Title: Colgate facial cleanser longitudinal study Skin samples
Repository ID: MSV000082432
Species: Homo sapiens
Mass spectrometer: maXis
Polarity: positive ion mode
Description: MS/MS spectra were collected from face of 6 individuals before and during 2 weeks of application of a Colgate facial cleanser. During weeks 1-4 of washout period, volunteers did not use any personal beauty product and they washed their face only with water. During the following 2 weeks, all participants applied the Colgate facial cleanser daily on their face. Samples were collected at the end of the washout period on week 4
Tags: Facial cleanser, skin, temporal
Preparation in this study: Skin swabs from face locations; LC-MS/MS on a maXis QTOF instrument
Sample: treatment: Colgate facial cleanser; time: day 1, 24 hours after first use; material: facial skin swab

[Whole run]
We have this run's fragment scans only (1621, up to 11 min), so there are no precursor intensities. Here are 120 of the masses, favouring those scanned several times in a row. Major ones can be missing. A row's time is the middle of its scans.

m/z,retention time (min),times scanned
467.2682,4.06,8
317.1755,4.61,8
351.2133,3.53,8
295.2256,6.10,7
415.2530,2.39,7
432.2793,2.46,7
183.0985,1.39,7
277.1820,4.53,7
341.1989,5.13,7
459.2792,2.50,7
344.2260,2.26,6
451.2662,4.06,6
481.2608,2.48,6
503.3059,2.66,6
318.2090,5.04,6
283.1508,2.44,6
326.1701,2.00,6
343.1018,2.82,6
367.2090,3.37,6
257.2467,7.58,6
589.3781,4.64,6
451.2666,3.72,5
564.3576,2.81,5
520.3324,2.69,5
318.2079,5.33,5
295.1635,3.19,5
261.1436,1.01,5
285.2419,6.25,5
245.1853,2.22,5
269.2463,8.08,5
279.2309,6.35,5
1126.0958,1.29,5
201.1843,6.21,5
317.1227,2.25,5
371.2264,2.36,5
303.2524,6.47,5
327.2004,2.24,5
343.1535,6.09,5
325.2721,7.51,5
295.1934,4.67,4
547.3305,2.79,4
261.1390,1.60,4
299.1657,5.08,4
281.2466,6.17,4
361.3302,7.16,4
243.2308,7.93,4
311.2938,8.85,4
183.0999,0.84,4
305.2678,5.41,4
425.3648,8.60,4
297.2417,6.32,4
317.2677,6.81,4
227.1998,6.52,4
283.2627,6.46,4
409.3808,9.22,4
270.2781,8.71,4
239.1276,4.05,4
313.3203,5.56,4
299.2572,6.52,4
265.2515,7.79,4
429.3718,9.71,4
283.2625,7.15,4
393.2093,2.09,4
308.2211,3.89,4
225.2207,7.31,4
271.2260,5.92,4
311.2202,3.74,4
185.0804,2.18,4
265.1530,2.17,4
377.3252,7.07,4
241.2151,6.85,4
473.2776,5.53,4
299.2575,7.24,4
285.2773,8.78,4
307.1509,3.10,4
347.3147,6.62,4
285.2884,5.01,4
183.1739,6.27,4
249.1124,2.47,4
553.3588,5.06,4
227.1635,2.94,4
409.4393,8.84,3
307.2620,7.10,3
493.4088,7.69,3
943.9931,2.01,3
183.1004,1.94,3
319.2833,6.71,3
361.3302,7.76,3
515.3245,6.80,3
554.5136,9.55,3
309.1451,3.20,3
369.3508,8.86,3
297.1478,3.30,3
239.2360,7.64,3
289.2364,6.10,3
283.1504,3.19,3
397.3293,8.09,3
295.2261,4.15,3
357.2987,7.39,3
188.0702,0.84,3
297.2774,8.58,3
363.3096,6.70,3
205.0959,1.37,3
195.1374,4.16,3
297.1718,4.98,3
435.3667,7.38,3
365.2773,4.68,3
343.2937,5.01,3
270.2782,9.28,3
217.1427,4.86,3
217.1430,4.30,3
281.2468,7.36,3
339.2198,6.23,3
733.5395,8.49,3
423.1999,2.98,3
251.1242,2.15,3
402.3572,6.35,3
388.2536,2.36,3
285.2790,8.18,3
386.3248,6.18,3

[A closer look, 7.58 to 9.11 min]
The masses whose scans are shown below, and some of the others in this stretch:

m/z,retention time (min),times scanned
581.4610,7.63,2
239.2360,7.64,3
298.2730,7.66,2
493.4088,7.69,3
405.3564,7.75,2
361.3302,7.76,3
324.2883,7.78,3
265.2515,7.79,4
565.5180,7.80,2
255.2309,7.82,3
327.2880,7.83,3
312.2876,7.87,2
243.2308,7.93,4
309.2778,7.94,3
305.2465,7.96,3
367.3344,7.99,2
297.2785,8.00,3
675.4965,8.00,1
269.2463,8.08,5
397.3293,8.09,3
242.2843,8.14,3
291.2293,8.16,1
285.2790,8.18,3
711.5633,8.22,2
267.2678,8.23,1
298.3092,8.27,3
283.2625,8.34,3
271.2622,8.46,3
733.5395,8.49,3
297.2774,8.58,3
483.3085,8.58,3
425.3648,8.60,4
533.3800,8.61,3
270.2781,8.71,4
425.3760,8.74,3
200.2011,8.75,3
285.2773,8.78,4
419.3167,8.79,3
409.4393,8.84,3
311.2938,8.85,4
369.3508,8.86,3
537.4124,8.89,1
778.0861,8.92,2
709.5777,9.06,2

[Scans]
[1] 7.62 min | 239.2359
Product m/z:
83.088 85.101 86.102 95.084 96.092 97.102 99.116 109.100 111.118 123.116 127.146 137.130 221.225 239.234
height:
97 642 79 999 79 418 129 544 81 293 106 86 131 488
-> Ion formula C16H31O+; adduct and structure open. Estimated probability 1.00.
Peak assignments:
  85.101 = C6H13+
  95.084 = C7H11+
  97.102 = C7H13+
  99.116 = C7H15+
  109.100 = C8H13+
  123.116 = C9H15+
  221.225 = C16H29+ loss of H2O

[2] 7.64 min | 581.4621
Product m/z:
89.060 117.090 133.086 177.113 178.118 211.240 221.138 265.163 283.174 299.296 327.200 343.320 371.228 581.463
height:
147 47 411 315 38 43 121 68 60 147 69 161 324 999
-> Ion C31H65O9+, likely [M+H]+ of C31H64O9; structure open. Estimated probability 0.96. Class: Organooxygen compounds.
Chance of each structure for C31H64O9 [M+H]+:
  CCCCCCCCCCCCCCCOCCOCCOCCOCCOCCOCCOCCOCCO, p=28%
  something else, p=72%
Peak assignments:
  117.090 = C6H13O2+
  211.240 = C15H31+
  265.163 = C12H25O6+
  283.174 = C12H27O7+
  299.296 = C19H39O2+
  327.200 = C14H31O8+
  343.320 = C21H43O3+
  371.228 = C16H35O9+
  581.463 = C31H65O9+ precursor

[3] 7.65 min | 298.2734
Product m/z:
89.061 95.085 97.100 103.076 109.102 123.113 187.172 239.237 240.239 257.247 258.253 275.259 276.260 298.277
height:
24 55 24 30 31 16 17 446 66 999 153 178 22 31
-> Ion formula C18H36NO2+; adduct and structure open. Estimated probability 0.95.
Peak assignments:
  95.085 = C7H11+
  239.237 = C16H31O+ loss of C2H5NO
  257.247 = C16H33O2+ loss of C2H3N
  298.277 = C18H36NO2+ precursor

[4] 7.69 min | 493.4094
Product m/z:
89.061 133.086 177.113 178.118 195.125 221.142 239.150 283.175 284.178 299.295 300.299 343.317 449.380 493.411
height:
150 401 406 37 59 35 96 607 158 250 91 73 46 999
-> Ion C27H57O7+, likely [M+H]+ of C27H56O7; structure open. Estimated probability 0.99. Class: Organooxygen compounds.
Chance of each structure for C27H56O7 [M+H]+:
  CCCCCCCCCCCCCCCOCCOCCOCCOCCOCCOCCO, p=45%
  CC(C)CCCC(C)CCCC(C)CCOCCOCCOCCOCCOCCOCCO, p=4%
  something else, p=51%
Peak assignments:
  239.150 = C10H23O6+
  283.175 = C12H27O7+
  299.295 = C19H39O2+
  343.317 = C21H43O3+
  449.380 = C25H53O6+ loss of C2H4O
  493.411 = C27H57O7+ precursor

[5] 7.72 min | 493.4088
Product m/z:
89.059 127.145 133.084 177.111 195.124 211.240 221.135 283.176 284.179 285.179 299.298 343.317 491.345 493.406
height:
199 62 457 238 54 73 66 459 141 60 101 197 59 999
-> Ion C27H57O7+, likely [M+H]+ of C27H56O7; structure open. Estimated probability 0.95. Class: Organooxygen compounds.
Chance of each structure for C27H56O7 [M+H]+:
  CCCCCCCCCCCCCCCOCCOCCOCCOCCOCCOCCO, p=45%
  CC(C)CCCC(C)CCCC(C)CCOCCOCCOCCOCCOCCOCCO, p=4%
  something else, p=51%
Peak assignments:
  195.124 = C8H19O5+
  211.240 = C15H31+
  283.176 = C12H27O7+
  493.406 = C27H57O7+ precursor

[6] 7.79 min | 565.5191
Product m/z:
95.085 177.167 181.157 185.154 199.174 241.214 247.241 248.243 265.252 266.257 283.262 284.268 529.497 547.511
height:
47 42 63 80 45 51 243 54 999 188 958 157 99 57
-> Ion formula C36H69O4+; adduct and structure open. Estimated probability 1.00. Class: Fatty Acyls.
Peak assignments:
  95.085 = C7H11+
  185.154 = C11H21O2+
  241.214 = C15H29O2+
  247.241 = C18H31+
  265.252 = C18H33O+
  283.262 = C18H35O2+
  529.497 = C36H65O2+ loss of 2 H2O
  547.511 = C36H67O3+ loss of H2O

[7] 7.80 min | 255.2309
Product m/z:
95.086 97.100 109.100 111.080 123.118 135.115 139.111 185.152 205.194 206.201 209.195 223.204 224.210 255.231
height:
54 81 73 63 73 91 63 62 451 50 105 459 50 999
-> Ion formula C16H31O2+; adduct and structure open. Estimated probability 1.00. Class: Fatty Acyls.
Peak assignments:
  95.086 = C7H11+
  97.100 = C7H13+
  109.100 = C8H13+
  111.080 = C7H11O+
  139.111 = C9H15O+
  185.152 = C11H21O2+ loss of C5H10
  205.194 = C15H25+
  223.204 = C15H27O+ loss of CH4O
  255.231 = C16H31O2+ precursor

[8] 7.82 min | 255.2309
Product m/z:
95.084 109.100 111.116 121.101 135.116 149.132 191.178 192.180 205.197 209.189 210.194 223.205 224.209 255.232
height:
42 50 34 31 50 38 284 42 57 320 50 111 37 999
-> Ion formula C16H31O2+; adduct and structure open. Estimated probability 1.00. Class: Fatty Acyls.
Peak assignments:
  109.100 = C8H13+
  111.116 = C8H15+
  121.101 = C9H13+
  135.116 = C10H15+
  191.178 = C14H23+
  209.189 = C14H25O+ loss of C2H6O
  223.205 = C15H27O+ loss of CH4O
  255.232 = C16H31O2+ precursor

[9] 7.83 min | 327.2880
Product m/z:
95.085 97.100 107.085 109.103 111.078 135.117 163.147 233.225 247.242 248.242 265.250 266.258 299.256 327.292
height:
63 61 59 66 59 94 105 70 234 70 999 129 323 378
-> Ion formula C20H39O3+; adduct and structure open. Estimated probability 1.00. Class: Fatty Acyls.
Peak assignments:
  95.085 = C7H11+
  97.100 = C7H13+
  107.085 = C8H11+
  135.117 = C10H15+
  163.147 = C12H19+
  233.225 = C17H29+
  247.242 = C18H31+
  265.250 = C18H33O+ loss of C2H6O2
  299.256 = C18H35O3+ loss of C2H4
  327.292 = C20H39O3+ precursor

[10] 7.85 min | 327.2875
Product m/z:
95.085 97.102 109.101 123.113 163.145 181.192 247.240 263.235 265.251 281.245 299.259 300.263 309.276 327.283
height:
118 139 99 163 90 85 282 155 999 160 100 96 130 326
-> Ion formula C20H39O3+; adduct and structure open. Estimated probability 0.95.
Peak assignments:
  95.085 = C7H11+
  97.102 = C7H13+
  109.101 = C8H13+
  247.240 = C18H31+
  263.235 = C18H31O+
  265.251 = C18H33O+ loss of C2H6O2
  281.245 = C18H33O2+ loss of C2H6O
  299.259 = C18H35O3+ loss of C2H4
  309.276 = C20H37O2+ loss of H2O

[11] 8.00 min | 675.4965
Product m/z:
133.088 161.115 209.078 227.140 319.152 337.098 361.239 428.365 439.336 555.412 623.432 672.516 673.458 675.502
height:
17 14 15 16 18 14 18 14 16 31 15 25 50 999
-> No confident match or formula.

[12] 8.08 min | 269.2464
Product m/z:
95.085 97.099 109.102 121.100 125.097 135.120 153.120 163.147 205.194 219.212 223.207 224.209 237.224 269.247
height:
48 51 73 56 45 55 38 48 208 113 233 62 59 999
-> Probably FA 15:1 ethyl ester, C17H32O2, as [M+H]+. A better scan would help confirm this. Estimated probability 0.70.
Peak assignments:
  95.085 = C7H11+
  109.102 = C8H13+
  121.100 = C9H13+
  205.194 = C15H25+
  219.212 = C16H27+
  223.207 = C15H27O+ loss of C2H6O
  269.247 = C17H33O2+ precursor

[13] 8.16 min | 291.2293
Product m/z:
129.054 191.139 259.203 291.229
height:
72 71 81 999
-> Comes out with scan 12, and together they fit one molecule, C17H32O2, as [M+H]+ there and [M+Na]+ here. The ion is then C17H32NaO2+.
Peak assignments:
  191.139 = C11H20NaO+
  259.203 = C16H28NaO+ loss of CH4O
  291.229 = C17H32NaO2+ precursor

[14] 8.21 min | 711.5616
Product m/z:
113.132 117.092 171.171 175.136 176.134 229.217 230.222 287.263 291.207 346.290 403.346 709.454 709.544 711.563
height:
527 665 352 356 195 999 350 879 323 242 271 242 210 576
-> Best ion formula, uncertain: C38H79O11+. A better scan would help confirm this.

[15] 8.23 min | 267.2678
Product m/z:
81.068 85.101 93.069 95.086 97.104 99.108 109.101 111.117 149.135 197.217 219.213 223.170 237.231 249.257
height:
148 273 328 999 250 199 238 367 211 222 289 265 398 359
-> Ion formula C18H35O+; adduct and structure open. Estimated probability 1.00.
Peak assignments:
  81.068 = C6H9+
  85.101 = C6H13+
  93.069 = C7H9+
  95.086 = C7H11+
  109.101 = C8H13+
  111.117 = C8H15+
  249.257 = C18H33+ loss of H2O

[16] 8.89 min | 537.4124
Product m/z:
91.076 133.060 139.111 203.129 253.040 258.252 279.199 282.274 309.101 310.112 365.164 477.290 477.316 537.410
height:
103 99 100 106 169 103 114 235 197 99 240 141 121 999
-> Best ion formula, uncertain: C32H57O6+. Another ion of the same compound would help confirm this.

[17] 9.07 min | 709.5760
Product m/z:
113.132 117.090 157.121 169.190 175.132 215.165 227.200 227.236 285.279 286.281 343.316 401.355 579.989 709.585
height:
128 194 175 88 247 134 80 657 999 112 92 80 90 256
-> Best ion formula, uncertain: C39H81O10+. A better scan would help confirm this. Estimated probability 0.60.
Chance of each structure for C39H80O10 [M+H]+:
  CCCCCCCCCCCCOC(C)COC(C)COC(C)COC(C)COC(C)COC(C)COC(C)COC(C)COC(C)CO, p=11%
  something else, p=89%
Peak assignments:
  113.132 = C8H17+
  117.090 = C6H13O2+
  175.132 = C9H19O3+
  215.165 = C12H23O3+
  227.200 = C14H27O2+
  227.236 = C15H31O+
  285.279 = C18H37O2+
  709.585 = C39H81O10+ precursor

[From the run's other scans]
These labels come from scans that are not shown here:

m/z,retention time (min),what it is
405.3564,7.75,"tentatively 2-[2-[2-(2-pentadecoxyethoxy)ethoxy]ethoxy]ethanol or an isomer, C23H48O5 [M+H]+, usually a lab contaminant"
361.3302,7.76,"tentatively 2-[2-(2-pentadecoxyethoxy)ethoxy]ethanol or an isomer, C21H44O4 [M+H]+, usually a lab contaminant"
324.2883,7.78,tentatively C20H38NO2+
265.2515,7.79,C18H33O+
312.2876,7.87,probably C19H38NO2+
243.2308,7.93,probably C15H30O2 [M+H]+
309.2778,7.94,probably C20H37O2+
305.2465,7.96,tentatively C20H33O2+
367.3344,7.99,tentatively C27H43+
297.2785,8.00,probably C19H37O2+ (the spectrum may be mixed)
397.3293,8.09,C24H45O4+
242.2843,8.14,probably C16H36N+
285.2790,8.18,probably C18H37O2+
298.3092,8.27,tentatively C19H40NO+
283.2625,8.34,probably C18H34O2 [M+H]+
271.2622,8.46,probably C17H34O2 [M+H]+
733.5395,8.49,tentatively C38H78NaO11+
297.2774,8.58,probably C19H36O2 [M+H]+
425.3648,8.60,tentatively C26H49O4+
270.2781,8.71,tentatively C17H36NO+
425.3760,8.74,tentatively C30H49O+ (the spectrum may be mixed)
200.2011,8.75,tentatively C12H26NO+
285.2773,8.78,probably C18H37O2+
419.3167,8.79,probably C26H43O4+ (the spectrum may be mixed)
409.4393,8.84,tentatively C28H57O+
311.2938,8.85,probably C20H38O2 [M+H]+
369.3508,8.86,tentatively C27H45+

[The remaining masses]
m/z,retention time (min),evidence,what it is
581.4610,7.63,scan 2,"probably C31H64O9 [M+H]+, in a PEG-type series, so probably a contaminant"
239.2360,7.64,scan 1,C16H31O+
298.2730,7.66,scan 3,C18H36NO2+
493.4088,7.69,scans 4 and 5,"probably C27H56O7 [M+H]+, in a PEG-type series, so probably a contaminant"
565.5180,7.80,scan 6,C36H69O4+
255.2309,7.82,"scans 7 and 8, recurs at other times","C16H31O2+ (perhaps background, or a peak's tail)"
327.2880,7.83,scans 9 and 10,C20H39O3+
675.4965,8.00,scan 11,unassigned
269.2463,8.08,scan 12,"likely FA 15:1 ethyl ester, C17H32O2 [M+H]+"
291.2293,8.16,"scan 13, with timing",probably [M+Na]+ of the molecule that gives 269.2463 (likely FA 15:1 ethyl ester)
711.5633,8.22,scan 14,tentatively C38H79O11+
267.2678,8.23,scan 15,C18H35O+
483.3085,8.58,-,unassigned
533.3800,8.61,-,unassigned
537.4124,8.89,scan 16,tentatively C32H57O6+
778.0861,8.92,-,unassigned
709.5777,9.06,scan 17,tentatively C39H81O10+

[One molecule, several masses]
- At 8.08 min, 2 masses probably come from one molecule, likely FA 15:1 ethyl ester (C17H32O2): 269.2463 [M+H]+ and 291.2293 [M+Na]+.